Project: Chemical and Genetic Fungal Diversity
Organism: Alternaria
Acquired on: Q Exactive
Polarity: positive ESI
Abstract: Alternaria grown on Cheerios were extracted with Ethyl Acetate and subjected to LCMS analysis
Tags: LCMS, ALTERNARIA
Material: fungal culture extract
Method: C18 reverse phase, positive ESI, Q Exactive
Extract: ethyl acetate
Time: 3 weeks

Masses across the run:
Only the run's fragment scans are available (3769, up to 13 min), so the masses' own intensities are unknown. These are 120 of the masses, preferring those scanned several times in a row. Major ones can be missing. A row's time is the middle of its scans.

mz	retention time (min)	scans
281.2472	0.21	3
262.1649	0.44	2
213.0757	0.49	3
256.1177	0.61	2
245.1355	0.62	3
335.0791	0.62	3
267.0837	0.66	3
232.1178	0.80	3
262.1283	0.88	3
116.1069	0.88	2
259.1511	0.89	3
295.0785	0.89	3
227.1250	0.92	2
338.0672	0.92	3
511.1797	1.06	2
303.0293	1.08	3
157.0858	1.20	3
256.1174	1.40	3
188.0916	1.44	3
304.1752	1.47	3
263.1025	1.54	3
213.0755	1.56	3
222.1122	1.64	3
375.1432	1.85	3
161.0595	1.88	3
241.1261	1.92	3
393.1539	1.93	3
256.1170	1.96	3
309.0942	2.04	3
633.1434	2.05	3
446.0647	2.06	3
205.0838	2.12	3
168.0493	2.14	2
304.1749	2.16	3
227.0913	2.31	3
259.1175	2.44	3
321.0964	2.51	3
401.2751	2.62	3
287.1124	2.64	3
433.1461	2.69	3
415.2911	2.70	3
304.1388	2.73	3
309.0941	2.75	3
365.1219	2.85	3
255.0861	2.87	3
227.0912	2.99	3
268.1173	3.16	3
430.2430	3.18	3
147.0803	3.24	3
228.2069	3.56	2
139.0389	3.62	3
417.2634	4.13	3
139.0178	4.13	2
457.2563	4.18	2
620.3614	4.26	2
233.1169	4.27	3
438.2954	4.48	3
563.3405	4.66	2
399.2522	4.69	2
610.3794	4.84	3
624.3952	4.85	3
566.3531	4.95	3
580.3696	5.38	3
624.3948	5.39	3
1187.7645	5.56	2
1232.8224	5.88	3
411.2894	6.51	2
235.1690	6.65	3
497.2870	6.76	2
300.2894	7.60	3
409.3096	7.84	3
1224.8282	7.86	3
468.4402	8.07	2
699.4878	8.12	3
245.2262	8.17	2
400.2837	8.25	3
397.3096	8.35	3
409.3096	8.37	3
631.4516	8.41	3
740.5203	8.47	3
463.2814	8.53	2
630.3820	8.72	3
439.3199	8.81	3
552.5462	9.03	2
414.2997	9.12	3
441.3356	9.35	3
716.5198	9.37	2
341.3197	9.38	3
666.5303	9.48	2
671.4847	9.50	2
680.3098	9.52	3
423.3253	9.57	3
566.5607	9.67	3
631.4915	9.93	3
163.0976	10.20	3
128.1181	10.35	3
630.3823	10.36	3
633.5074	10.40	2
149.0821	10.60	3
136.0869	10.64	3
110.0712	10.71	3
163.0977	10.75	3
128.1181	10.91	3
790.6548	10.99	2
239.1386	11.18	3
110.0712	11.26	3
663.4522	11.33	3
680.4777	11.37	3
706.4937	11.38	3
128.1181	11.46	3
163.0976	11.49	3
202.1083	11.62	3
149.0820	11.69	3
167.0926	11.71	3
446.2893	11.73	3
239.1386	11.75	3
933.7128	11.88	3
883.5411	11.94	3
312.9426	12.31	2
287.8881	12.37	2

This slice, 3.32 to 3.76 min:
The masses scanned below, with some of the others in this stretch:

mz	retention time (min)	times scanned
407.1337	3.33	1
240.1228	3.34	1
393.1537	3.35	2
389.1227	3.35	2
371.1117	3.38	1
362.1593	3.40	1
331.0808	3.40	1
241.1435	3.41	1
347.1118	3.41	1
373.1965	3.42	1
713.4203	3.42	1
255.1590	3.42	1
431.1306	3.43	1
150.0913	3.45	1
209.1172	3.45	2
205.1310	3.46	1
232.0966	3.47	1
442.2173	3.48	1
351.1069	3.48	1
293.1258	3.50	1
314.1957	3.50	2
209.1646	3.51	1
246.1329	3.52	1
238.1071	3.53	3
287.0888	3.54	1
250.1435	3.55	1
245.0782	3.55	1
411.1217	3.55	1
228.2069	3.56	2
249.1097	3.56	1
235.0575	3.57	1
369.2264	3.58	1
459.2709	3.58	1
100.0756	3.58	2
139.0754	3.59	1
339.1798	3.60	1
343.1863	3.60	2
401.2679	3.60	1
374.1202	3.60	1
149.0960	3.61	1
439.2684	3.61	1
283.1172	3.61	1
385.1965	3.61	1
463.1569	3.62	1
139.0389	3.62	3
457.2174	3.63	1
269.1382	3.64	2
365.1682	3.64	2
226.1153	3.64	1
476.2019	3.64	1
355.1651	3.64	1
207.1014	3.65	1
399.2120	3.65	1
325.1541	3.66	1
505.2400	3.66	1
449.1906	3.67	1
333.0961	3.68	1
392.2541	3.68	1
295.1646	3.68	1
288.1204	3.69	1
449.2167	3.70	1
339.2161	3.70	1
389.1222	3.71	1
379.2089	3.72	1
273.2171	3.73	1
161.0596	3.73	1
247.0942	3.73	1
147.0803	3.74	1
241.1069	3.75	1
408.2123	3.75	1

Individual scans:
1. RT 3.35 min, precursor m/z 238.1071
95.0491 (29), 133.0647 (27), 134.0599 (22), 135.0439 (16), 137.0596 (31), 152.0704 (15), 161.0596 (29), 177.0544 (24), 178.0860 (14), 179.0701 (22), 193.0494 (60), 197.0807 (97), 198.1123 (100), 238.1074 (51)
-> The ion is C12H16NO4+. Estimated probability 0.94.
Annotated peaks:
  95.0491 C6H7O+
  133.0647 C9H9O+
  134.0599 C8H8NO+
  135.0439 C8H7O2+
  137.0596 C8H9O2+
  152.0704 C8H10NO2+ loss of C4H6O2
  161.0596 C10H9O2+ loss of C2H7NO2
  177.0544 C10H9O3+ loss of C2H7NO
  178.0860 C10H12NO2+ loss of C2H4O2
  179.0701 C10H11O3+ loss of C2H5NO
  193.0494 C10H9O4+ loss of C2H7N
  197.0807 C10H13O4+ loss of C2H3N
  238.1074 precursor

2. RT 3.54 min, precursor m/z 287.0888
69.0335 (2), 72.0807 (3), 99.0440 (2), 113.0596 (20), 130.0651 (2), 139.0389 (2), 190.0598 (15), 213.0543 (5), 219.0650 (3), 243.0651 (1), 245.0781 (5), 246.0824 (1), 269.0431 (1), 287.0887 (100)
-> Tentative composition C14H16NaO5+. Estimated probability 0.51.
Annotated peaks:
  69.0335 C4H5O+
  99.0440 C5H7O2+
  113.0596 C6H9O2+
  139.0389 C7H7O3+
  190.0598 C9H11NaO3+•
  213.0543 C13H9O3+
  219.0650 C12H11O4+ loss of C2H5NaO
  245.0781 C12H14NaO4+ loss of C2H2O
  287.0887 precursor

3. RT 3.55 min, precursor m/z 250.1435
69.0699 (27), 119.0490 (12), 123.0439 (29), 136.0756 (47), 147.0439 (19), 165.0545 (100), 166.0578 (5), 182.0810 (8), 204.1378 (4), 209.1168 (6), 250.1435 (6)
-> The ion is C14H20NO3+. Estimated probability 1.00. Likely class: Carboxylic acids and derivatives.
Annotated peaks:
  69.0699 C5H9+
  119.0490 C8H7O+
  123.0439 C7H7O2+
  136.0756 C8H10NO+
  147.0439 C9H7O2+
  165.0545 C9H9O3+ loss of C5H11N
  182.0810 C9H12NO3+ loss of C5H8
  209.1168 C12H17O3+ loss of C2H3N
  250.1435 precursor

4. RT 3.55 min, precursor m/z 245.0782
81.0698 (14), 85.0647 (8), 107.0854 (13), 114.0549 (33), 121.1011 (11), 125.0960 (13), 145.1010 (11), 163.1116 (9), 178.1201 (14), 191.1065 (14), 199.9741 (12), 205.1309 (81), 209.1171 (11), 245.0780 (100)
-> Tentative composition C12H14NaO4+.

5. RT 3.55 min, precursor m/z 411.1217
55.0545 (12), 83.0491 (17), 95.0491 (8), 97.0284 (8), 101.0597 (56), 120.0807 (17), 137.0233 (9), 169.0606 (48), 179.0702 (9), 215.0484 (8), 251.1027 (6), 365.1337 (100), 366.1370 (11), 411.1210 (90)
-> Formula candidates: C18H23N2O7S+ 0.69. Top candidate: [M+H]+ of C18H22N2O7S. Assuming C18H23N2O7S+: assigned product ions: 365.1337 C17H21N2O7+, 251.1027 C12H15N2O4+, 179.0702 C10H11O3+, 169.0606 C7H9N2O3+, 137.0233 C7H5O3+, 120.0807 C8H10N+, 101.0597 C5H9O2+, 97.0284 C5H5O2+, 95.0491 C6H7O+, 83.0491 C5H7O+, 55.0545 C4H7+.

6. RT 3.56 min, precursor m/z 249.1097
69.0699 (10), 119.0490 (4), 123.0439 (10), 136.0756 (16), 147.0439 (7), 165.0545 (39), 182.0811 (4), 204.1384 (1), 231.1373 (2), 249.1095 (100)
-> The ion is C12H18NaO4+. Another ion of the same compound would help confirm this. Estimated probability 0.92.
Annotated peaks:
  69.0699 C5H9+
  119.0490 C8H7O+
  123.0439 C7H7O2+
  147.0439 C9H7O2+
  165.0545 C9H9O3+
  249.1095 precursor

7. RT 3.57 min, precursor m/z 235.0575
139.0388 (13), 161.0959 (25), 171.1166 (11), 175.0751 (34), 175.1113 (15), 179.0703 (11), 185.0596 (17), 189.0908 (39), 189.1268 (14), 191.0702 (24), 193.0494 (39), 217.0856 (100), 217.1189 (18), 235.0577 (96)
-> The ion is C10H12NaO5+. Another ion of the same compound would help confirm this.

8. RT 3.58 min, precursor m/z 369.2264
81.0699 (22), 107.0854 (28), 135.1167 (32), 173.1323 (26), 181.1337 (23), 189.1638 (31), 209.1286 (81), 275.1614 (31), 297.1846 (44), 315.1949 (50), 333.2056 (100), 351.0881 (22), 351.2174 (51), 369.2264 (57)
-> Neutral losses: 2 H2O to 333.2056, 3 H2O to 315.1949, C6H12O6 to 189.1638. Low-mass fragments fit 173.1323 C13H17+, 135.1167 C10H15+, 107.0854 C8H11+, 81.0699 C6H9+.

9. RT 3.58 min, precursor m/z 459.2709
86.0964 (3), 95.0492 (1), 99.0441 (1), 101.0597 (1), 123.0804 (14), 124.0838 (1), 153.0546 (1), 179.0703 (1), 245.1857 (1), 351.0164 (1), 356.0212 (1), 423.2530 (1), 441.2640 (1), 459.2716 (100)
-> Formula candidates: C22H39N2O8+ 0.13. Low-mass fragments fit 153.0546 C8H9O3+, 123.0804 C8H11O+, 95.0492 C6H7O+, 86.0964 C5H12N+.

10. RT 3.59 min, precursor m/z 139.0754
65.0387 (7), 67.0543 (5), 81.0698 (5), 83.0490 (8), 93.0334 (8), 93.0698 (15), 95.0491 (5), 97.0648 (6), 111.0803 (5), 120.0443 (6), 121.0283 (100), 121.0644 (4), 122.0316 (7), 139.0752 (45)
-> The ion is C8H11O2+. May be an in-source fragment. Much of the strong signal is not assigned to this ion.

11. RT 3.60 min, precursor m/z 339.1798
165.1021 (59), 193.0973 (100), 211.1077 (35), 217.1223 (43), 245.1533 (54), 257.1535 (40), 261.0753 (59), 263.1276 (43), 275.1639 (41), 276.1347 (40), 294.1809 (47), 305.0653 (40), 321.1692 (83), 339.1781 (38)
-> Neutral losses: H2O to 321.1692, CH2O2 + H2O to 275.1639. Low-mass fragments fit 165.1021 C9H13N2O+.

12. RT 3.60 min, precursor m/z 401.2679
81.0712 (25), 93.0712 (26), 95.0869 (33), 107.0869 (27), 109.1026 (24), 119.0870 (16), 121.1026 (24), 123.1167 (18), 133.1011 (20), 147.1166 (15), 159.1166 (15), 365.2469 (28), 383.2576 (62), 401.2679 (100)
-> Neutral losses: H2O to 383.2576, 2 H2O to 365.2469. Low-mass fragments fit 159.1166 C12H15+, 147.1166 C11H15+, 133.1011 C10H13+, 123.1167 C9H15+.

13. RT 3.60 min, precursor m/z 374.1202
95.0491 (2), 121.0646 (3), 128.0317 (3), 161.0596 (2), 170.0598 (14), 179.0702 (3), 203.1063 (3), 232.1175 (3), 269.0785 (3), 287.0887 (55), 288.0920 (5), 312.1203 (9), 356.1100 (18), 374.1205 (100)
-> Formula candidates: C17H21NNaO7+ 0.57. Top candidate: [M+Na]+ of C17H21NO7. Assuming C17H21NNaO7+: assigned ions: 356.1100 C17H19NNaO6+, 312.1203 C16H19NNaO4+, 287.0887 C14H16NaO5+, 269.0785 C14H14NaO4+, 232.1175 C10H18NO5+, 203.1063 C13H15O2+, 179.0702 C10H11O3+, 170.0598 C11H8NO+, 161.0596 C10H9O2+, 128.0317 C3H7NNaO3+, 121.0646 C8H9O+. Neutral losses: H2O to 356.1100.

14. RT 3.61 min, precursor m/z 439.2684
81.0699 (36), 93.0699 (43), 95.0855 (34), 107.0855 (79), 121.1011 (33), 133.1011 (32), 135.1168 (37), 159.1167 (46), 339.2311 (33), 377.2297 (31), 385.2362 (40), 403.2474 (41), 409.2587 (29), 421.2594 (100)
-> The ion is best explained as C24H39O7+.
Annotated peaks:
  81.0699 C6H9+
  93.0699 C7H9+
  95.0855 C7H11+
  107.0855 C8H11+
  133.1011 C10H13+
  135.1168 C10H15+
  159.1167 C12H15+
  339.2311 C23H31O2+
  385.2362 C24H33O4+ loss of 3 H2O
  403.2474 C24H35O5+ loss of 2 H2O
  409.2587 C23H37O6+ loss of CH2O
  421.2594 C24H37O6+ loss of H2O

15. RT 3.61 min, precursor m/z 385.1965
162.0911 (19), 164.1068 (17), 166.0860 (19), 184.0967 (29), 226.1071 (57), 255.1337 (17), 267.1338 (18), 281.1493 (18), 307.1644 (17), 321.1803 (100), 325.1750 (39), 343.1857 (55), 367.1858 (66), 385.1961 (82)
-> C18H29N2O7+; most likely C18H28N2O7 as [M+H]+. No structure assigned. Estimated probability 0.94. Likely class: Carboxylic acids and derivatives.
Annotated peaks:
  162.0911 C10H12NO+
  164.1068 C10H14NO+
  166.0860 C9H12NO2+
  184.0967 C9H14NO3+
  226.1071 C11H16NO4+
  255.1337 C12H19N2O4+
  267.1338 C13H19N2O4+
  281.1493 C14H21N2O4+
  307.1644 C16H23N2O4+ loss of C2H6O3
  321.1803 C17H25N2O4+ loss of CH2O2 + H2O
  325.1750 C16H25N2O5+ loss of C2H4O2
  343.1857 C16H27N2O6+ loss of C2H2O
  367.1858 C18H27N2O6+ loss of H2O
  385.1961 precursor

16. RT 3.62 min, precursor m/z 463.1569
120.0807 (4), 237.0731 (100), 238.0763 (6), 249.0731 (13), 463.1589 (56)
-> C21H28NaO10+; most likely C21H28O10 as [M+Na]+. No structure assigned. Estimated probability 0.96. Likely class: Prenol lipids.
Annotated peaks:
  237.0731 C10H14NaO5+
  249.0731 C11H14NaO5+
  463.1589 precursor

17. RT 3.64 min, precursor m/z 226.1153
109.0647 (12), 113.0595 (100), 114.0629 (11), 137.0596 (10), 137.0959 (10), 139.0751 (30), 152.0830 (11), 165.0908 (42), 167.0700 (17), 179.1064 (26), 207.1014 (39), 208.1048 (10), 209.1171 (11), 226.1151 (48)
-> C12H17O4+; most likely C12H16O4 as [M+H]+. No structure assigned. What was isolated is the M+1 isotope of that ion. Estimated probability 0.90.

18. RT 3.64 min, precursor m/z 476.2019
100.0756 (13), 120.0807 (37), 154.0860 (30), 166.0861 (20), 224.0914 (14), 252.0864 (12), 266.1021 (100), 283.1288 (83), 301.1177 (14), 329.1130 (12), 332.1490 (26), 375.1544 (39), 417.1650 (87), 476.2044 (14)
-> Tentative composition C23H30N3O8+. Estimated probability 0.77.
Annotated peaks:
  100.0756 C5H10NO+
  120.0807 C8H10N+
  154.0860 C8H12NO2+
  166.0861 C9H12NO2+
  224.0914 C11H14NO4+
  252.0864 C12H14NO5+
  266.1021 C13H16NO5+
  283.1288 C13H19N2O5+
  301.1177 C16H17N2O4+
  329.1130 C17H17N2O5+
  332.1490 C18H22NO5+
  375.1544 C19H23N2O6+
  417.1650 C21H25N2O7+ loss of C2H5NO
  476.2044 precursor

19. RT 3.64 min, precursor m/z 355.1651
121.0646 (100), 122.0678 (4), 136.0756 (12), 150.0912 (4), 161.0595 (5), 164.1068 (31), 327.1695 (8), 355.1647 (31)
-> C20H23N2O4+; most likely C20H22N2O4 as [M+H]+. No structure assigned. Estimated probability 1.00. Likely class: Carboxylic acids and derivatives.
Ranked candidates for C20H22N2O4 [M+H]+:
  0.22 COc1ccc(CC2C(=O)NC(Cc3ccc(O)cc3)C(=O)N2C)cc1 (in silico)
  0.78 something else
Annotated peaks:
  121.0646 C8H9O+
  136.0756 C8H10NO+
  161.0595 C10H9O2+
  164.1068 C10H14NO+
  327.1695 C19H23N2O3+ loss of CO
  355.1647 precursor

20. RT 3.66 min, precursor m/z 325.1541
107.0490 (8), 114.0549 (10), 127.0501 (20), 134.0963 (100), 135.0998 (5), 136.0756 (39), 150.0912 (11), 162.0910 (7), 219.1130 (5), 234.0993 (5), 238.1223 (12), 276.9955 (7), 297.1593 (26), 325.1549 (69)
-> C19H21N2O3+; most likely C19H20N2O3 as [M+H]+. No structure assigned. Estimated probability 1.00. Likely class: Carboxylic acids and derivatives.
Ranked candidates for C19H20N2O3 [M+H]+:
  0.07 Cyclo(Phenylalanyl-N-methyltyrosyl), CN1C(=O)C(Cc2ccccc2)NC(=O)C1Cc1ccc(O)cc1
  0.03 CN1C(=O)C(Cc2ccc(O)cc2)NC(=O)C1Cc1ccccc1 (in silico)
  0.90 something else
Annotated peaks:
  107.0490 C7H7O+
  114.0549 C5H8NO2+
  127.0501 C5H7N2O2+
  134.0963 C9H12N+
  136.0756 C8H10NO+
  150.0912 C9H12NO+
  162.0910 C10H12NO+
  219.1130 C12H15N2O2+
  238.1223 C16H16NO+ loss of C3H5NO2
  297.1593 C18H21N2O2+ loss of CO
  325.1549 precursor

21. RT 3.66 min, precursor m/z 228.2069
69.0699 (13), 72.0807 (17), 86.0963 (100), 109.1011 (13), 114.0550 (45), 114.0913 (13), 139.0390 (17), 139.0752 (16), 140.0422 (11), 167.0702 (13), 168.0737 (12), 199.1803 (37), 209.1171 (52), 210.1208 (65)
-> The ion is C12H26N3O+. A better scan would help confirm this.

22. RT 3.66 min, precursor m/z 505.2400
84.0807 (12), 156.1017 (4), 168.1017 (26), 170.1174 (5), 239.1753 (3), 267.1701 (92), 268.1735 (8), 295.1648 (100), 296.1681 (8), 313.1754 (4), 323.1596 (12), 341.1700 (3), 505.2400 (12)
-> Formula candidates: C22H37N2O11+ 0.17. Low-mass fragments fit 84.0807 C5H10N+.

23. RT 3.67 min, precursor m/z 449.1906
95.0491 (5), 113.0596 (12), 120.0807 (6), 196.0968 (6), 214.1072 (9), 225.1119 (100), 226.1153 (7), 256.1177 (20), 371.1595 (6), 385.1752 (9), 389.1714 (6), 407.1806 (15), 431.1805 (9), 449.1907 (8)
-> C22H29N2O8+; most likely C22H28N2O8 as [M+H]+. No structure assigned. Estimated probability 0.78.
Annotated peaks:
  95.0491 C6H7O+
  113.0596 C6H9O2+
  120.0807 C8H10N+
  196.0968 C10H14NO3+
  214.1072 C10H16NO4+
  225.1119 C12H17O4+
  256.1177 C12H18NO5+
  371.1595 C20H23N2O5+ loss of C2H6O3
  385.1752 C21H25N2O5+ loss of CH2O2 + H2O
  389.1714 C20H25N2O6+ loss of C2H4O2
  407.1806 C20H27N2O7+ loss of C2H2O
  431.1805 C22H27N2O7+ loss of H2O
  449.1907 precursor

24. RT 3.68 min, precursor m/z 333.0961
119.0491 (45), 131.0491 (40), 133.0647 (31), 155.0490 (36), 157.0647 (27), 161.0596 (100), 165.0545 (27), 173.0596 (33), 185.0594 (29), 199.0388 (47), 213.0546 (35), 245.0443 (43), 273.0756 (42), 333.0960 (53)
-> C17H17O7+; most likely C17H16O7 as [M+H]+. No structure assigned. Estimated probability 0.82.
Annotated peaks:
  119.0491 C8H7O+
  131.0491 C9H7O+
  133.0647 C9H9O+
  155.0490 C11H7O+
  157.0647 C11H9O+
  161.0596 C10H9O2+
  165.0545 C9H9O3+
  173.0596 C11H9O2+
  185.0594 C12H9O2+
  199.0388 C12H7O3+
  213.0546 C13H9O3+
  245.0443 C13H9O5+ loss of C4H8O2
  273.0756 C15H13O5+ loss of C2H4O2
  333.0960 precursor

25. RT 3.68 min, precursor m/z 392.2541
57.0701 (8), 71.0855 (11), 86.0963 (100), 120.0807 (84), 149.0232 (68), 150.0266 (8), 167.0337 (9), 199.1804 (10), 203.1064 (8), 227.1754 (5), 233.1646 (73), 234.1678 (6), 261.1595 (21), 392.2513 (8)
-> C21H34N3O4+; most likely C21H33N3O4 as [M+H]+. No structure assigned. Estimated probability 0.99. Likely class: Polypeptides.
Ranked candidates for C21H33N3O4 [M+H]+:
  0.04 Phe-Leu-Ile, CCC(C)C(NC(=O)C(CC(C)C)NC(=O)C(N)Cc1ccccc1)C(=O)O
  0.04 Phe-Ile-Leu, CCC(C)C(NC(=O)C(N)Cc1ccccc1)C(=O)NC(CC(C)C)C(=O)O
  0.04 Ile-Phe-Ile, CCC(C)C(N)C(=O)NC(Cc1ccccc1)C(=O)NC(C(=O)O)C(C)CC
  0.04 Leu-Phe-Leu, CC(C)CC(N)C(=O)NC(Cc1ccccc1)C(=O)NC(CC(C)C)C(=O)O
  0.84 something else
Annotated peaks:
  57.0701 C4H9+
  71.0855 C5H11+
  86.0963 C5H12N+
  120.0807 C8H10N+
  149.0232 C8H5O3+
  167.0337 C8H7O4+
  199.1804 C11H23N2O+
  203.1064 C13H15O2+
  227.1754 C12H23N2O2+
  233.1646 C14H21N2O+
  261.1595 C15H21N2O2+
  392.2513 precursor

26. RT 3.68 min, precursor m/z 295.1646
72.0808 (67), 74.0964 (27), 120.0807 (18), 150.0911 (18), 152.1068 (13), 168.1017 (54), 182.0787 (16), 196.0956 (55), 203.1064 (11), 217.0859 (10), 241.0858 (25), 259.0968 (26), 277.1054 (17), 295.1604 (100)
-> Low-mass fragments fit 152.1068 C9H14NO+, 150.0911 C9H12NO+, 120.0807 C8H10N+, 74.0964 C4H12N+, 72.0808 C4H10N+. Possible markers: 120.0807 (phenylalanine immonium).

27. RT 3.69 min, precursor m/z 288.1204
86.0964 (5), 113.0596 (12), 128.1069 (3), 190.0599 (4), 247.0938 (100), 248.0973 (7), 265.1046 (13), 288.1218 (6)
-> Tentative composition C14H19NNaO4+. Another ion of the same compound would help confirm this. Estimated probability 0.63.
Annotated peaks:
  86.0964 C5H12N+
  113.0596 C6H9O2+
  247.0938 C12H16NaO4+ loss of C2H3N
  288.1218 precursor

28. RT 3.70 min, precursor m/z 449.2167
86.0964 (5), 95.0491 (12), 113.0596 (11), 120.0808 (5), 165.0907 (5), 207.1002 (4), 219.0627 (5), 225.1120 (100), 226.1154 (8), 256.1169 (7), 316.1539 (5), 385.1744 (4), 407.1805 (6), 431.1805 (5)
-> Tentative composition C24H33O8+. Estimated probability 0.78.
Annotated peaks:
  95.0491 C6H7O+
  113.0596 C6H9O2+
  165.0907 C10H13O2+
  225.1120 C12H17O4+

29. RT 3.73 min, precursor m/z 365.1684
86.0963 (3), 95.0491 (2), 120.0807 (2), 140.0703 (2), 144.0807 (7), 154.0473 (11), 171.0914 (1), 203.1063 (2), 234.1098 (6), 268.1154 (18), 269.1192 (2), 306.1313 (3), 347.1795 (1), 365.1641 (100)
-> Low-mass fragments fit 171.0914 C11H11N2+, 144.0807 C10H10N+, 140.0703 C7H10NO2+, 120.0807 C8H10N+, 95.0491 C6H7O+, 86.0963 C5H12N+.

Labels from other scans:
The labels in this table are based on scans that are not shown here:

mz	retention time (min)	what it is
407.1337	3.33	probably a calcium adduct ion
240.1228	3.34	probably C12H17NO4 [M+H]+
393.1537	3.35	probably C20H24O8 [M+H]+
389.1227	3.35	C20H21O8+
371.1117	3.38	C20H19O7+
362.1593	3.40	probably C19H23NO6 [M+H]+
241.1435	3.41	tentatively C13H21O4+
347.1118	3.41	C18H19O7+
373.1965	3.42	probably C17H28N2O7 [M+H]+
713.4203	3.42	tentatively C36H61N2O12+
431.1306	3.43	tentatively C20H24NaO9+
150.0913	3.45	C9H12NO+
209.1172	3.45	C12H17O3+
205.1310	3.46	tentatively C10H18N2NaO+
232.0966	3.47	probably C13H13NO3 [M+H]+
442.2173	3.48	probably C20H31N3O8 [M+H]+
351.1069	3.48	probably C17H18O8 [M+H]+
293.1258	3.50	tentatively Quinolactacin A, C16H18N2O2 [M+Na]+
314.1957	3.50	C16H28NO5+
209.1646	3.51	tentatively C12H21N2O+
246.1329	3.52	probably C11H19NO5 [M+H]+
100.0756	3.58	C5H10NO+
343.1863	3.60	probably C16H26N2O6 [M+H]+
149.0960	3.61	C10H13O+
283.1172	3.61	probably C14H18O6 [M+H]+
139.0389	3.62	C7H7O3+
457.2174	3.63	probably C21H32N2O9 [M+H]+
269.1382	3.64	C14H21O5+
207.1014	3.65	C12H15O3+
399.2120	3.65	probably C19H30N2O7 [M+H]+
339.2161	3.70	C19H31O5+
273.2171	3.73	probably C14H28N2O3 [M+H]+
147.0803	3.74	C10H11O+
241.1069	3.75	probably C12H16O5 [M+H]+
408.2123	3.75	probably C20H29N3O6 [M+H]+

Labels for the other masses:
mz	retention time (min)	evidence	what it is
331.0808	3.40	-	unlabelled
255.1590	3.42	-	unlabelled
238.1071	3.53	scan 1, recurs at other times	C12H16NO4+ (perhaps background, or a peak's tail)
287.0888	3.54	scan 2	tentatively C14H16NaO5+
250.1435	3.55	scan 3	C14H20NO3+
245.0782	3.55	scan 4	tentatively C12H14NaO4+
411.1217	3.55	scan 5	unlabelled
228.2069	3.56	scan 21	probably C12H26N3O+
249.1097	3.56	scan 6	probably C12H18NaO4+
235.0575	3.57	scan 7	probably C10H12NaO5+
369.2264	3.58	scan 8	unlabelled
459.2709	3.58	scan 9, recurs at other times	unlabelled (perhaps background, or a peak's tail)
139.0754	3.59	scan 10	probably C8H11O2+ (the spectrum may be mixed)
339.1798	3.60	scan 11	unlabelled
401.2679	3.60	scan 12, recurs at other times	unlabelled (perhaps background, or a peak's tail)
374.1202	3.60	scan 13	unlabelled
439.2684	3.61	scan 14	C24H39O7+
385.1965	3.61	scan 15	probably C18H28N2O7 [M+H]+
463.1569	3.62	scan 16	probably C21H28O10 [M+Na]+
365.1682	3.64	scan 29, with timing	probably [M+Na]+ of the molecule that gives 343.1863 (C16H26N2O6)
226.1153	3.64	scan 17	perhaps an isotope peak of C12H17O4+
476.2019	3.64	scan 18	tentatively C23H30N3O8+
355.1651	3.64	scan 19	probably C20H22N2O4 [M+H]+
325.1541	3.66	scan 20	probably C19H20N2O3 [M+H]+
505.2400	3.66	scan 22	unlabelled
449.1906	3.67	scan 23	probably C22H28N2O8 [M+H]+
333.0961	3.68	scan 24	probably C17H16O7 [M+H]+
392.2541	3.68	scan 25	probably C21H33N3O4 [M+H]+
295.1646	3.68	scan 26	unlabelled
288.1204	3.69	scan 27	tentatively C14H19NNaO4+
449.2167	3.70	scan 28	tentatively C24H33O8+
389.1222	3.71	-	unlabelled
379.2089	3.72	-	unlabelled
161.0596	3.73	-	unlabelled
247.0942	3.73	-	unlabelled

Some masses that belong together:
- At 3.60 min, 2 masses probably come from one molecule, C16H26N2O6: 343.1863 [M+H]+ and 365.1682 [M+Na]+.